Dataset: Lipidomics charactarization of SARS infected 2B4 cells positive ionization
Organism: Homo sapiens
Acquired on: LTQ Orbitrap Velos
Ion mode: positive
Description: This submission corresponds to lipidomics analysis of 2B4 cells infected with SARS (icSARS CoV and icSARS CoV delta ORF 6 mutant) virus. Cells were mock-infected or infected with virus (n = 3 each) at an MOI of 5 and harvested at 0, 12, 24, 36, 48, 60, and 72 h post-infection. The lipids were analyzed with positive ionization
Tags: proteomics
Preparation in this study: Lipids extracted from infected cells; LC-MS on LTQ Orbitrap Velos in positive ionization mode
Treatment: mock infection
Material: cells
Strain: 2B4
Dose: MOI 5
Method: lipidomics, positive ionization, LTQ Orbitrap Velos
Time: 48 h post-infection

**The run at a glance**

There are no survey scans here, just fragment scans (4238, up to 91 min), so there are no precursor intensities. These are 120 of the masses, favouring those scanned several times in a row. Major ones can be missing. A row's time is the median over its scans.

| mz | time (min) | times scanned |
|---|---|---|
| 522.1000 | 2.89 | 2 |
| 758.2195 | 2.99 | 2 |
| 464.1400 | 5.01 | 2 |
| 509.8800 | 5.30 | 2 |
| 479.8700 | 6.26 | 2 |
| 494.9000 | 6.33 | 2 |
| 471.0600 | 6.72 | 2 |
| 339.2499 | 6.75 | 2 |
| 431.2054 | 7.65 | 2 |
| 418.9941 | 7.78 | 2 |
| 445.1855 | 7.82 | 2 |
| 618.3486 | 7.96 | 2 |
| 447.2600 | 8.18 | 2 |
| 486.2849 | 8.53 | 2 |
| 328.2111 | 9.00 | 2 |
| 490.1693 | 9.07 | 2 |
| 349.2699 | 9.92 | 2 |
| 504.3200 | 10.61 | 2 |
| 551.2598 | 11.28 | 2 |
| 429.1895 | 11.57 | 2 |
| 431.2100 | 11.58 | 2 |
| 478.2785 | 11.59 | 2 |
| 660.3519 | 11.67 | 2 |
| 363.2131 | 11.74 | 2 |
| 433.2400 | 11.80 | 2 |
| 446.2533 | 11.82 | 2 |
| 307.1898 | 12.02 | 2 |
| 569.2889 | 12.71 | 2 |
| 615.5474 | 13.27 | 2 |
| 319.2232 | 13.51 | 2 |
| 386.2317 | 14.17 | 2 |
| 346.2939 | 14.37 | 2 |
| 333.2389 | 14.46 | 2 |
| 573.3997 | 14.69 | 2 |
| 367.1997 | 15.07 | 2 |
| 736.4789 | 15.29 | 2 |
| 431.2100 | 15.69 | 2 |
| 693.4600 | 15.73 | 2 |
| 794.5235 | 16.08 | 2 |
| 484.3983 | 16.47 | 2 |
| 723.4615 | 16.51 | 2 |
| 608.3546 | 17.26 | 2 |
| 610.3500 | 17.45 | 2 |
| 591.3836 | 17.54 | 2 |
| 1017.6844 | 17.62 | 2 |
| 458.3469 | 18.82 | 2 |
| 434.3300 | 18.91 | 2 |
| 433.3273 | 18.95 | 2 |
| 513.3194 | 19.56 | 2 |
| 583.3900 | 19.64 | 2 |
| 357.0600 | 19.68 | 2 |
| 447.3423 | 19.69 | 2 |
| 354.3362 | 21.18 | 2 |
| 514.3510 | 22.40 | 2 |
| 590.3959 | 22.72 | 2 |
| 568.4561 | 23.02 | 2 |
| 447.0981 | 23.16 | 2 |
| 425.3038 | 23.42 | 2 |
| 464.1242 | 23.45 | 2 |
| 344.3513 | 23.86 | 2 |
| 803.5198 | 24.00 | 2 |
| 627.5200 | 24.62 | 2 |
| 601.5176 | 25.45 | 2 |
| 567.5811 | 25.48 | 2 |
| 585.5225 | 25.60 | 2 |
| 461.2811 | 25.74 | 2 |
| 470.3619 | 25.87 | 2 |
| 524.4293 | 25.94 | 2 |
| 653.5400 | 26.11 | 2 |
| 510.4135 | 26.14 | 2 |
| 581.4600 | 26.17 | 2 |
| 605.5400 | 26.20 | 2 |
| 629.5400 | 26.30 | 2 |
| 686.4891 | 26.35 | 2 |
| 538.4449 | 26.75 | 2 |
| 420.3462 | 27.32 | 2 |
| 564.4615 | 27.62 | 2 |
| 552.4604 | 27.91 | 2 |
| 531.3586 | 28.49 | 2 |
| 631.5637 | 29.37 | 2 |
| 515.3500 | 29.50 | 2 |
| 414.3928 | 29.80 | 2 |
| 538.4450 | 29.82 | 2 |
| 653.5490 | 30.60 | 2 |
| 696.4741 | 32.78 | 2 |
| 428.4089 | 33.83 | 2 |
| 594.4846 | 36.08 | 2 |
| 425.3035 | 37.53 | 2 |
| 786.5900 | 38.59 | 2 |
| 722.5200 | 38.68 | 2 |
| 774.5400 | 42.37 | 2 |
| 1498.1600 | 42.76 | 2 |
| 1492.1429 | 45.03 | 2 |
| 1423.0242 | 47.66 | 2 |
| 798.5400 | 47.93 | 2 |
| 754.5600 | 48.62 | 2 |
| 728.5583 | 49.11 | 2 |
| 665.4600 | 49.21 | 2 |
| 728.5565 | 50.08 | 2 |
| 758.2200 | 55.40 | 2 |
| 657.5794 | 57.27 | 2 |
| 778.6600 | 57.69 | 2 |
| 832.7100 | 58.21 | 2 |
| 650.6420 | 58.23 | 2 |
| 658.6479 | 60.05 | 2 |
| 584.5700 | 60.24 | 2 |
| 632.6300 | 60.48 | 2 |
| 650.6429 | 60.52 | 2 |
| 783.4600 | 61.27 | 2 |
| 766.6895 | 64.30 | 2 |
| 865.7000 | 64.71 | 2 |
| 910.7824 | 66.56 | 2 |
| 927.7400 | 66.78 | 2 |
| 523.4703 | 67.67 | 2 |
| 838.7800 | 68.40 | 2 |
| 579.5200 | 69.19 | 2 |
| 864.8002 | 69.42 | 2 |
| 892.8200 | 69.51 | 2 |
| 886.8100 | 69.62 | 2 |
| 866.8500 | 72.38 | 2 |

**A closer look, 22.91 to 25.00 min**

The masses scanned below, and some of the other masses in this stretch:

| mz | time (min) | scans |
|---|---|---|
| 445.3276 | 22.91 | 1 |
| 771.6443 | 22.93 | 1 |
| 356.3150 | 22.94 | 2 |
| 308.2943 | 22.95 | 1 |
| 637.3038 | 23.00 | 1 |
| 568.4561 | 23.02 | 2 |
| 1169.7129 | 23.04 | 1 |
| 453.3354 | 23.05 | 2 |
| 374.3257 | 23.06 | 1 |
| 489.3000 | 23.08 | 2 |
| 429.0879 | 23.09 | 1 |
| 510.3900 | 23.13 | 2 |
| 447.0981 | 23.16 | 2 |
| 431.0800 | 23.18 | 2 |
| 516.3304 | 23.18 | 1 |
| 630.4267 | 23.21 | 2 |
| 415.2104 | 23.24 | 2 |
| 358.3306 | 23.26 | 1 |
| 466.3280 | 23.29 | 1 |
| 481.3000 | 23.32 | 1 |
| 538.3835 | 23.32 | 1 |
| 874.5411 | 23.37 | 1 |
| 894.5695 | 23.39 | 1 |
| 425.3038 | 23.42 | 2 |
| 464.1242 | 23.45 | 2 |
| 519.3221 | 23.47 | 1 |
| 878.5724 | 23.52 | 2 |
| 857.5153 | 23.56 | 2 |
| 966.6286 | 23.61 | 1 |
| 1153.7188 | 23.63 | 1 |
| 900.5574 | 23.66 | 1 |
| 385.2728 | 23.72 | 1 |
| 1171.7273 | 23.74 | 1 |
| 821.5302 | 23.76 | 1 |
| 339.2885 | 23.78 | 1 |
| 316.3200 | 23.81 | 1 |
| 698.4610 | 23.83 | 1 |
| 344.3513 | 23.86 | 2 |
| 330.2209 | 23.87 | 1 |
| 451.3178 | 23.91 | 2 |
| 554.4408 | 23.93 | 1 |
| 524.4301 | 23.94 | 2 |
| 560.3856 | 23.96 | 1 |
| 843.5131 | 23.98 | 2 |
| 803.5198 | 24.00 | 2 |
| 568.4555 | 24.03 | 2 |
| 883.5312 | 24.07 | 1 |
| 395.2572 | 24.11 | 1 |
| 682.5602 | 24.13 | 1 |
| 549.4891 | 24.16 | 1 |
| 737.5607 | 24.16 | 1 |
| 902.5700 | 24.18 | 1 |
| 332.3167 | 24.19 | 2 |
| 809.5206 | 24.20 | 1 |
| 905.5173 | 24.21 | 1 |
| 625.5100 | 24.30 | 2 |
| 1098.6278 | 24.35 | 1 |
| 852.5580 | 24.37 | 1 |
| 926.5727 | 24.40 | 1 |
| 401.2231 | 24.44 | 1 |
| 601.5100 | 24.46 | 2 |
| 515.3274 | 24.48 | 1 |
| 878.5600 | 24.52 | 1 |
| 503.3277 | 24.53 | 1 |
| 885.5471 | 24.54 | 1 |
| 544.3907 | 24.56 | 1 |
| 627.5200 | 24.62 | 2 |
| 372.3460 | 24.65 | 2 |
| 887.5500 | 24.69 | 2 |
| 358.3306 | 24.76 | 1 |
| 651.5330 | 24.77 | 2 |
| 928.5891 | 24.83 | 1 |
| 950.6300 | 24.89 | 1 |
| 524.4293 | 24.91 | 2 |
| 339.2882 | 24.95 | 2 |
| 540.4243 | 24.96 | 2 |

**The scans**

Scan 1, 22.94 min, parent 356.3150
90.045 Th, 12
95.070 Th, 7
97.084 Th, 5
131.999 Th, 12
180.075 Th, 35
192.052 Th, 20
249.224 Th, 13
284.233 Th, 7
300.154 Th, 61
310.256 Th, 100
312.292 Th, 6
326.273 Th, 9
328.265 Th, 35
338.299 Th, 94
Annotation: Ion formula probably C21H42NO3+. Some main peaks are unassigned, so the spectrum may be mixed.

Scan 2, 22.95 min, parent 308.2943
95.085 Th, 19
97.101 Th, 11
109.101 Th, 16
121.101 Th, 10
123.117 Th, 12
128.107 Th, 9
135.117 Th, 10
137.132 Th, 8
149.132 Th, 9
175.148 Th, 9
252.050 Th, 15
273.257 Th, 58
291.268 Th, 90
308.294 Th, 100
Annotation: Ion formula C20H38NO+; adduct and structure open. (p = 0.99)

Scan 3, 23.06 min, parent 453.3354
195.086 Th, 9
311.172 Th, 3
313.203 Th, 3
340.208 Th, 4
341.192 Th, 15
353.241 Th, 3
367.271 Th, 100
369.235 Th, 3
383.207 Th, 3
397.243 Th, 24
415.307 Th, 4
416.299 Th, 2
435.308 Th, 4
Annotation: Ion formula probably C30H45O3+. A better scan would help confirm this. Some main peaks are unassigned, so the spectrum may be mixed.

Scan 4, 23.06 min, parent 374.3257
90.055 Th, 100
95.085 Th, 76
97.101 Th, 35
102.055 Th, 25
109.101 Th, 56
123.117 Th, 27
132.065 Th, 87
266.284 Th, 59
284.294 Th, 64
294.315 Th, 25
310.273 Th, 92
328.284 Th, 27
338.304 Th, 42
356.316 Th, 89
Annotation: Mass differences fit H2O to 356.316, 2 H2O to 338.304, C2H6O to 328.284. Probably Cer 21:0;O3, C21H43NO4, as [M+H]+. (p = 0.85)

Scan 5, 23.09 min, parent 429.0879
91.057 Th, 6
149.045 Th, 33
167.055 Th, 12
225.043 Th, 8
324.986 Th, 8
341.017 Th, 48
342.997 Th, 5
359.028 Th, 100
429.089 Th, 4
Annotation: Likely siloxane background ion. (p = 0.95)

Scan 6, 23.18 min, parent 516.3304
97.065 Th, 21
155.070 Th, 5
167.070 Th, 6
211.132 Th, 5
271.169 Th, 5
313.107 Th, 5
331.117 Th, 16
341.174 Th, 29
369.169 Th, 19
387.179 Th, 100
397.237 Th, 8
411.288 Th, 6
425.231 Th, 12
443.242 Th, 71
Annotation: C30H46NO6+; most likely C30H42O6 as [M+NH4]+. No structure assigned. (p = 0.81)

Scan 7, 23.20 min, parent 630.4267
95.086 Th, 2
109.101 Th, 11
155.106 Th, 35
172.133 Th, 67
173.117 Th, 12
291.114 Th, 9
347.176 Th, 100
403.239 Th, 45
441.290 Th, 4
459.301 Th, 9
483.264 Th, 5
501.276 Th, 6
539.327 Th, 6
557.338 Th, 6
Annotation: Ion formula probably C37H61NO5P+. (p = 0.66)

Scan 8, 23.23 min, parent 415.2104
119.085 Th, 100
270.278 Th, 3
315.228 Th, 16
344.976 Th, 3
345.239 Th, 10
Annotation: Ion formula probably C24H31O6+. (p = 0.64).
Candidates for C24H30O6 [M+H]+, with the chance of each: Dimethyldibenzylidene sorbitol, Cc1ccc(C2OC3COC(c4ccc(C)c(C)c4)OC3C(C(O)CO)O2)cc1C: 0.17; CCc1ccc(C2OC3COC(c4ccc(CC)cc4)OC3C(C(O)CO)O2)cc1: 0.09; not listed: 0.74

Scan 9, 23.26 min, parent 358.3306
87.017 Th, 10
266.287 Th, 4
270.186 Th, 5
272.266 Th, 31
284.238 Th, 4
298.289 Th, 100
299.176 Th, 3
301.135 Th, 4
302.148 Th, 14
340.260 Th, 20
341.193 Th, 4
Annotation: Ion formula probably C21H44NO3+. A better scan would help confirm this.

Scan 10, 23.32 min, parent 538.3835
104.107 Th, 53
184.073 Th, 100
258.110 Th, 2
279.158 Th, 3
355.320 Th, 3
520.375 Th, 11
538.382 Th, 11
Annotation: lysophosphatidylcholine; LPC 19:0; C27H56NO7P; [M+H]+.

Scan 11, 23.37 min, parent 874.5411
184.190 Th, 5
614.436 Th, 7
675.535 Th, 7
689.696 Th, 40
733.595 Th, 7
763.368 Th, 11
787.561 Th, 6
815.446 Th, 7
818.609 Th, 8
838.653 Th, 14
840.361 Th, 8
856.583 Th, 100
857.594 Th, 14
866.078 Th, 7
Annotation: Ion formula probably C45H81NO13P+. This ion alone may not settle the call. Some main peaks are unassigned, so the spectrum may be mixed.

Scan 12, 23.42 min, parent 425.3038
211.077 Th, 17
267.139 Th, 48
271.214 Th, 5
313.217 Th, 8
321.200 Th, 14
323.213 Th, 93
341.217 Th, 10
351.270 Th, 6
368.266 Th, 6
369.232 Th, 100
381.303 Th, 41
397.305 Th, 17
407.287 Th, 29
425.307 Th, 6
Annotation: Ion formula C28H41O3+; adduct and structure open. A better scan would help confirm this. Some main peaks are unassigned, so the spectrum may be mixed.

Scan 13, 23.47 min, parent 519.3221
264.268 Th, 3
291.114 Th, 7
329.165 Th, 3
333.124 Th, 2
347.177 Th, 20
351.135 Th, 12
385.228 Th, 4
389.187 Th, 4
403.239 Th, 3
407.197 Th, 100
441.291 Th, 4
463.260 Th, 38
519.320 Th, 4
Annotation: Mass differences fit C4H8 to 463.260. Candidate ion formulas, none certain: C30H48O5P+, score 0.50.

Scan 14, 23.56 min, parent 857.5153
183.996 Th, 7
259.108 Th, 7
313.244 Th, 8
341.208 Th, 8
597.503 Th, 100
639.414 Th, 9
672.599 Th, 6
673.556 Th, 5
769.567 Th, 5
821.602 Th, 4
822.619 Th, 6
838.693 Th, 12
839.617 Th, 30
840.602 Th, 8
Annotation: Tentatively the lipid PI 36:5 (C45H77O13P, [M+H]+). A better scan would help confirm this. (p = 0.70)

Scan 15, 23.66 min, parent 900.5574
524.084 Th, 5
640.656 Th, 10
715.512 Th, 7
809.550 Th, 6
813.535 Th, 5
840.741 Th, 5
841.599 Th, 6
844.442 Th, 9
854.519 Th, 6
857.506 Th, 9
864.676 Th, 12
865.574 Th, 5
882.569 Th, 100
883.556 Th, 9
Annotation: Ion formula probably C47H83NO13P+. This ion alone may not settle the call.

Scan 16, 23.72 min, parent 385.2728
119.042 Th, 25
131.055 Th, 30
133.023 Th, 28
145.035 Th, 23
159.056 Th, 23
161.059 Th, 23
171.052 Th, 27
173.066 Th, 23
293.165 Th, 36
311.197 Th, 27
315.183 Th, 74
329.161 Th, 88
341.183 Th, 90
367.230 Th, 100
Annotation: Ion formula probably C25H37O3+. Some main peaks are unassigned, so the spectrum may be mixed.

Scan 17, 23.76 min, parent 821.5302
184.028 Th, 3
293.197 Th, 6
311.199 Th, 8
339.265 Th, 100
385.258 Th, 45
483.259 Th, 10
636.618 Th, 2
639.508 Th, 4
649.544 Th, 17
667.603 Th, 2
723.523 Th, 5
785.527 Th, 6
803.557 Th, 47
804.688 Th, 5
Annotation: C46H78O10P+; most likely C46H77O10P as [M+H]+. No structure assigned. (p = 0.74) Class: Glycerophospholipids. A better scan would help confirm this.

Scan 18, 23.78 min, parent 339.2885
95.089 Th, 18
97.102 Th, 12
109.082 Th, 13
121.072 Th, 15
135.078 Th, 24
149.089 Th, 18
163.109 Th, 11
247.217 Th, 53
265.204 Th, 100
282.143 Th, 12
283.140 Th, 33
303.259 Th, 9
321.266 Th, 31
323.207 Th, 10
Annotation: Ion formula C21H39O3+; adduct and structure open. A better scan would help confirm this. Some main peaks are unassigned, so the spectrum may be mixed.

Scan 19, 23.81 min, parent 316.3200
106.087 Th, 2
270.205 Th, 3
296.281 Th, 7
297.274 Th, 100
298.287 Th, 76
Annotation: Ion formula probably C19H42NO2+. A better scan would help confirm this.

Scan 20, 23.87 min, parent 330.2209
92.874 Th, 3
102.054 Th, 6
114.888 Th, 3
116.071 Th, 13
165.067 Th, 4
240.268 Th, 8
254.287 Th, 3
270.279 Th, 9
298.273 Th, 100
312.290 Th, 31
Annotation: By mass alone: 116.071 C5H10NO2+, 102.054 C4H8NO2+.

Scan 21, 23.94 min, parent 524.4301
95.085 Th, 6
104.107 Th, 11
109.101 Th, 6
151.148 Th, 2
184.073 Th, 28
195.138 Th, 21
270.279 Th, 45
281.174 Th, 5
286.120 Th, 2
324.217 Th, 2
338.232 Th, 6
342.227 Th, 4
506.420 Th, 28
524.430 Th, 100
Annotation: Mass differences fit H2O to 506.420. By mass alone: 109.101 C8H13+, 104.107 C5H14NO+, 95.085 C7H11+.

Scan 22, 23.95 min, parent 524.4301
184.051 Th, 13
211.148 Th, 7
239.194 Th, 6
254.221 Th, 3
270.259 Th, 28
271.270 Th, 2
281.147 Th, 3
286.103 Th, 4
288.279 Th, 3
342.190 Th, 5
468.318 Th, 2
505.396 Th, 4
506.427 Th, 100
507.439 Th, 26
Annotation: Ion formula probably C31H58NO5+. A better scan would help confirm this.

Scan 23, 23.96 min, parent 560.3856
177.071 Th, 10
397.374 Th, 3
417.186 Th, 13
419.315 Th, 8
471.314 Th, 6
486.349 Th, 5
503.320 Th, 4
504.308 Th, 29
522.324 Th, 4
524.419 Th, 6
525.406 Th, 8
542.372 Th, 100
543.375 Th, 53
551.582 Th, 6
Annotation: Ion formula probably C34H55ClNO3+.

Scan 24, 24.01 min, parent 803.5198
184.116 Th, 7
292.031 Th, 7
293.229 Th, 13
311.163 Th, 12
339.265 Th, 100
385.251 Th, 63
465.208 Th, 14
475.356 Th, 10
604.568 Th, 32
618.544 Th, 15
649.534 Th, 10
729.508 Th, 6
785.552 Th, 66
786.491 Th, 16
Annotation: Ion formula probably C46H76O9P+.

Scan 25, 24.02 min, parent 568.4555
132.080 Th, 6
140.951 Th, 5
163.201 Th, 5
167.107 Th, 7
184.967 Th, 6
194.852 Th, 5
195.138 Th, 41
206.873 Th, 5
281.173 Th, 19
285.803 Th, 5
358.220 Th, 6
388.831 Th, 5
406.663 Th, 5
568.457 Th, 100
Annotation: Ion formula probably C33H62NO6+. (p = 0.54)

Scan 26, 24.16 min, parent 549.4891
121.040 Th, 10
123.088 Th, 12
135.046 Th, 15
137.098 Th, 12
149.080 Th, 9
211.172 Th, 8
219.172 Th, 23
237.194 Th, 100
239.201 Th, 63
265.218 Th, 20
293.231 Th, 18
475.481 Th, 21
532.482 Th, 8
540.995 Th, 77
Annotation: No confident match or formula.

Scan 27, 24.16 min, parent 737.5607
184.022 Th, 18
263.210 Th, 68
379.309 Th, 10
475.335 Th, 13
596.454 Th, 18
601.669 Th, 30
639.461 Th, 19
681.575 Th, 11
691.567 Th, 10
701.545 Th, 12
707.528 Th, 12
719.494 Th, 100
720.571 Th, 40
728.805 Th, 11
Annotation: Ion formula probably C42H78N2O6P+. A better scan would help confirm this.

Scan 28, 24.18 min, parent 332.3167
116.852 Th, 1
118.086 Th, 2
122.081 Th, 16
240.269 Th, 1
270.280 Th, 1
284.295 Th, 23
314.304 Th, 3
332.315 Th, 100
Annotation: Ion formula probably C19H42NO3+. (p = 0.62)

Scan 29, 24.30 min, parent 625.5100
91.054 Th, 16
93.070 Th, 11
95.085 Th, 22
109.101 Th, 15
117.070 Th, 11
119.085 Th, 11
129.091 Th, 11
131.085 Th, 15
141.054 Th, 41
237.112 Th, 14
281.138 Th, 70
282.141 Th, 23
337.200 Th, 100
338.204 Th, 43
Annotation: By mass alone: 141.054 C7H9O3+, 131.085 C10H11+, 109.101 C8H13+, 95.085 C7H11+, 91.054 C7H7+.

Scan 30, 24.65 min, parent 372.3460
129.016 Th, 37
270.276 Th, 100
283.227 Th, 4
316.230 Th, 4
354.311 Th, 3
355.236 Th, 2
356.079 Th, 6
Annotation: Ion formula probably C22H46NO3+. A better scan would help confirm this. Some main peaks are unassigned, so the spectrum may be mixed.

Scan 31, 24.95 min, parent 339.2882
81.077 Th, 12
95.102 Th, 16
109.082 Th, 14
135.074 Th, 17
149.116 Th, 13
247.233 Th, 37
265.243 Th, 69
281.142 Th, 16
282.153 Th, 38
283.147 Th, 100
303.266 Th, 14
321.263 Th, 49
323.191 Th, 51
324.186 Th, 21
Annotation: Ion formula probably C21H39O3+. A better scan would help confirm this. Some main peaks are unassigned, so the spectrum may be mixed.

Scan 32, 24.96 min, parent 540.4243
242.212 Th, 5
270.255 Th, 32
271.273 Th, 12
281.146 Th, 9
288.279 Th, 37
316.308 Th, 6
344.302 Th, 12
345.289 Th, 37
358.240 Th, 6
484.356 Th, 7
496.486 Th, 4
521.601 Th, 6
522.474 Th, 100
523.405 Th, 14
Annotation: Ion formula probably C31H58NO6+. A better scan would help confirm this.

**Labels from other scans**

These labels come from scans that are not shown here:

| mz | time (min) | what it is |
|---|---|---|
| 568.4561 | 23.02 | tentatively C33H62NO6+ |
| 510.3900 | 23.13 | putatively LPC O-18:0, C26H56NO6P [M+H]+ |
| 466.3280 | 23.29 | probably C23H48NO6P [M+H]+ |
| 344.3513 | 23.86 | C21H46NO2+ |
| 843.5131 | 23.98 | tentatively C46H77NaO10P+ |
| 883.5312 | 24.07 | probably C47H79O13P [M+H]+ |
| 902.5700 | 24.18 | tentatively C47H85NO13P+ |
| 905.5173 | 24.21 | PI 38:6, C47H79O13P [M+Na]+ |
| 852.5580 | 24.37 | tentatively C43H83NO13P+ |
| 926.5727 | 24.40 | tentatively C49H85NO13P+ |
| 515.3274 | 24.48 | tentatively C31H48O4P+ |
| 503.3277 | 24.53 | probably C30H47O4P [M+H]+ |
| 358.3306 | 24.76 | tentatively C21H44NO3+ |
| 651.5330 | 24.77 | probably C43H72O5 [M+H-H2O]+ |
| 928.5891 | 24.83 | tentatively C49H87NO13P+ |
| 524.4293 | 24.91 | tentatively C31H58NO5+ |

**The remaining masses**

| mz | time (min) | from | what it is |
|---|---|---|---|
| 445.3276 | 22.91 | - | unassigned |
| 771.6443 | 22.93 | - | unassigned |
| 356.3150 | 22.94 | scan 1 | tentatively C21H42NO3+ (the spectrum may be mixed) |
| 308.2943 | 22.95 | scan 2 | C20H38NO+ |
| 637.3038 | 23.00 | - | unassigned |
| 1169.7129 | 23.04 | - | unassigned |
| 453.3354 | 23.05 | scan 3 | tentatively C30H45O3+ (the spectrum may be mixed) |
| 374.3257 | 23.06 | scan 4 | likely Cer 21:0;O3, C21H43NO4 [M+H]+ |
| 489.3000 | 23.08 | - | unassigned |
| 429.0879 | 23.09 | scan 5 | probably a siloxane background ion |
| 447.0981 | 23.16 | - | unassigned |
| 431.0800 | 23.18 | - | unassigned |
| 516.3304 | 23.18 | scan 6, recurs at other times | probably C30H42O6 [M+NH4]+ (perhaps background, or a peak's tail) |
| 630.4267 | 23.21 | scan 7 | tentatively C37H61NO5P+ |
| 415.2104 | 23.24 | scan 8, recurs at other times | tentatively C24H31O6+ (perhaps background, or a peak's tail) |
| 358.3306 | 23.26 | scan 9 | tentatively C21H44NO3+ |
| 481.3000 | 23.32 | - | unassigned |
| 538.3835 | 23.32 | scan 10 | LPC 19:0, C27H56NO7P [M+H]+ |
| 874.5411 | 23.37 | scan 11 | tentatively C45H81NO13P+ (the spectrum may be mixed) |
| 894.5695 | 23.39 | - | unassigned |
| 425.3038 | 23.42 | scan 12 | probably C28H41O3+ (the spectrum may be mixed) |
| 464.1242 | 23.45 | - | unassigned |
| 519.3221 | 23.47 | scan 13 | unassigned |
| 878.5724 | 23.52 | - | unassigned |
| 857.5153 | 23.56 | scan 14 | tentatively PI 36:5, C45H77O13P [M+H]+ |
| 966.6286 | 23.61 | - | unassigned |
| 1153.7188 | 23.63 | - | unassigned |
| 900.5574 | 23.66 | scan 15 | tentatively C47H83NO13P+ |
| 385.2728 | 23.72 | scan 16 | tentatively C25H37O3+ (the spectrum may be mixed) |
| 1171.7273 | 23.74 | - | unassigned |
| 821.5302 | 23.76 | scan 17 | probably C46H77O10P [M+H]+ |
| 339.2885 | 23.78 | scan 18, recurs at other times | probably C21H39O3+ (the spectrum may be mixed) (perhaps background, or a peak's tail) |
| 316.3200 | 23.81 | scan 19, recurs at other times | tentatively C19H42NO2+ (perhaps background, or a peak's tail) |
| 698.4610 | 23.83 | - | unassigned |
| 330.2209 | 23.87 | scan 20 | unassigned |
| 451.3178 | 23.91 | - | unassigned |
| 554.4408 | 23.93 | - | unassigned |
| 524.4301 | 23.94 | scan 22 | tentatively C31H58NO5+ |
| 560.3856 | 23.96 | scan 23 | tentatively C34H55ClNO3+ |
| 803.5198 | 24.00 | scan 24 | tentatively C46H76O9P+ |
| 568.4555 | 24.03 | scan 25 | tentatively C33H62NO6+ |
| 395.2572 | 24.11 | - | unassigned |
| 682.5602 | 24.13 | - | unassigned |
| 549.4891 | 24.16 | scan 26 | unassigned |
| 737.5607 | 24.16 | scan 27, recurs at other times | tentatively C42H78N2O6P+ (perhaps background, or a peak's tail) |
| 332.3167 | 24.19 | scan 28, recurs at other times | tentatively C19H42NO3+ (perhaps background, or a peak's tail) |
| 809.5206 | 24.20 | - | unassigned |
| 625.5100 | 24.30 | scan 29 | unassigned |
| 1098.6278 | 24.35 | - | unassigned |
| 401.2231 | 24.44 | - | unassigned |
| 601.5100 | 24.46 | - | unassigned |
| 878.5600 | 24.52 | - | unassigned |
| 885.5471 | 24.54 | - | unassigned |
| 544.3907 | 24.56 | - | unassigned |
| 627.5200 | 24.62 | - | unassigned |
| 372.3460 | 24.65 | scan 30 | tentatively C22H46NO3+ (the spectrum may be mixed) |
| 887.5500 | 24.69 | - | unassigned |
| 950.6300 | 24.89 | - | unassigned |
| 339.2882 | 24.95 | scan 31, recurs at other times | tentatively C21H39O3+ (the spectrum may be mixed) (perhaps background, or a peak's tail) |
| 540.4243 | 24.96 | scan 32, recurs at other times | tentatively C31H58NO6+ (perhaps background, or a peak's tail) |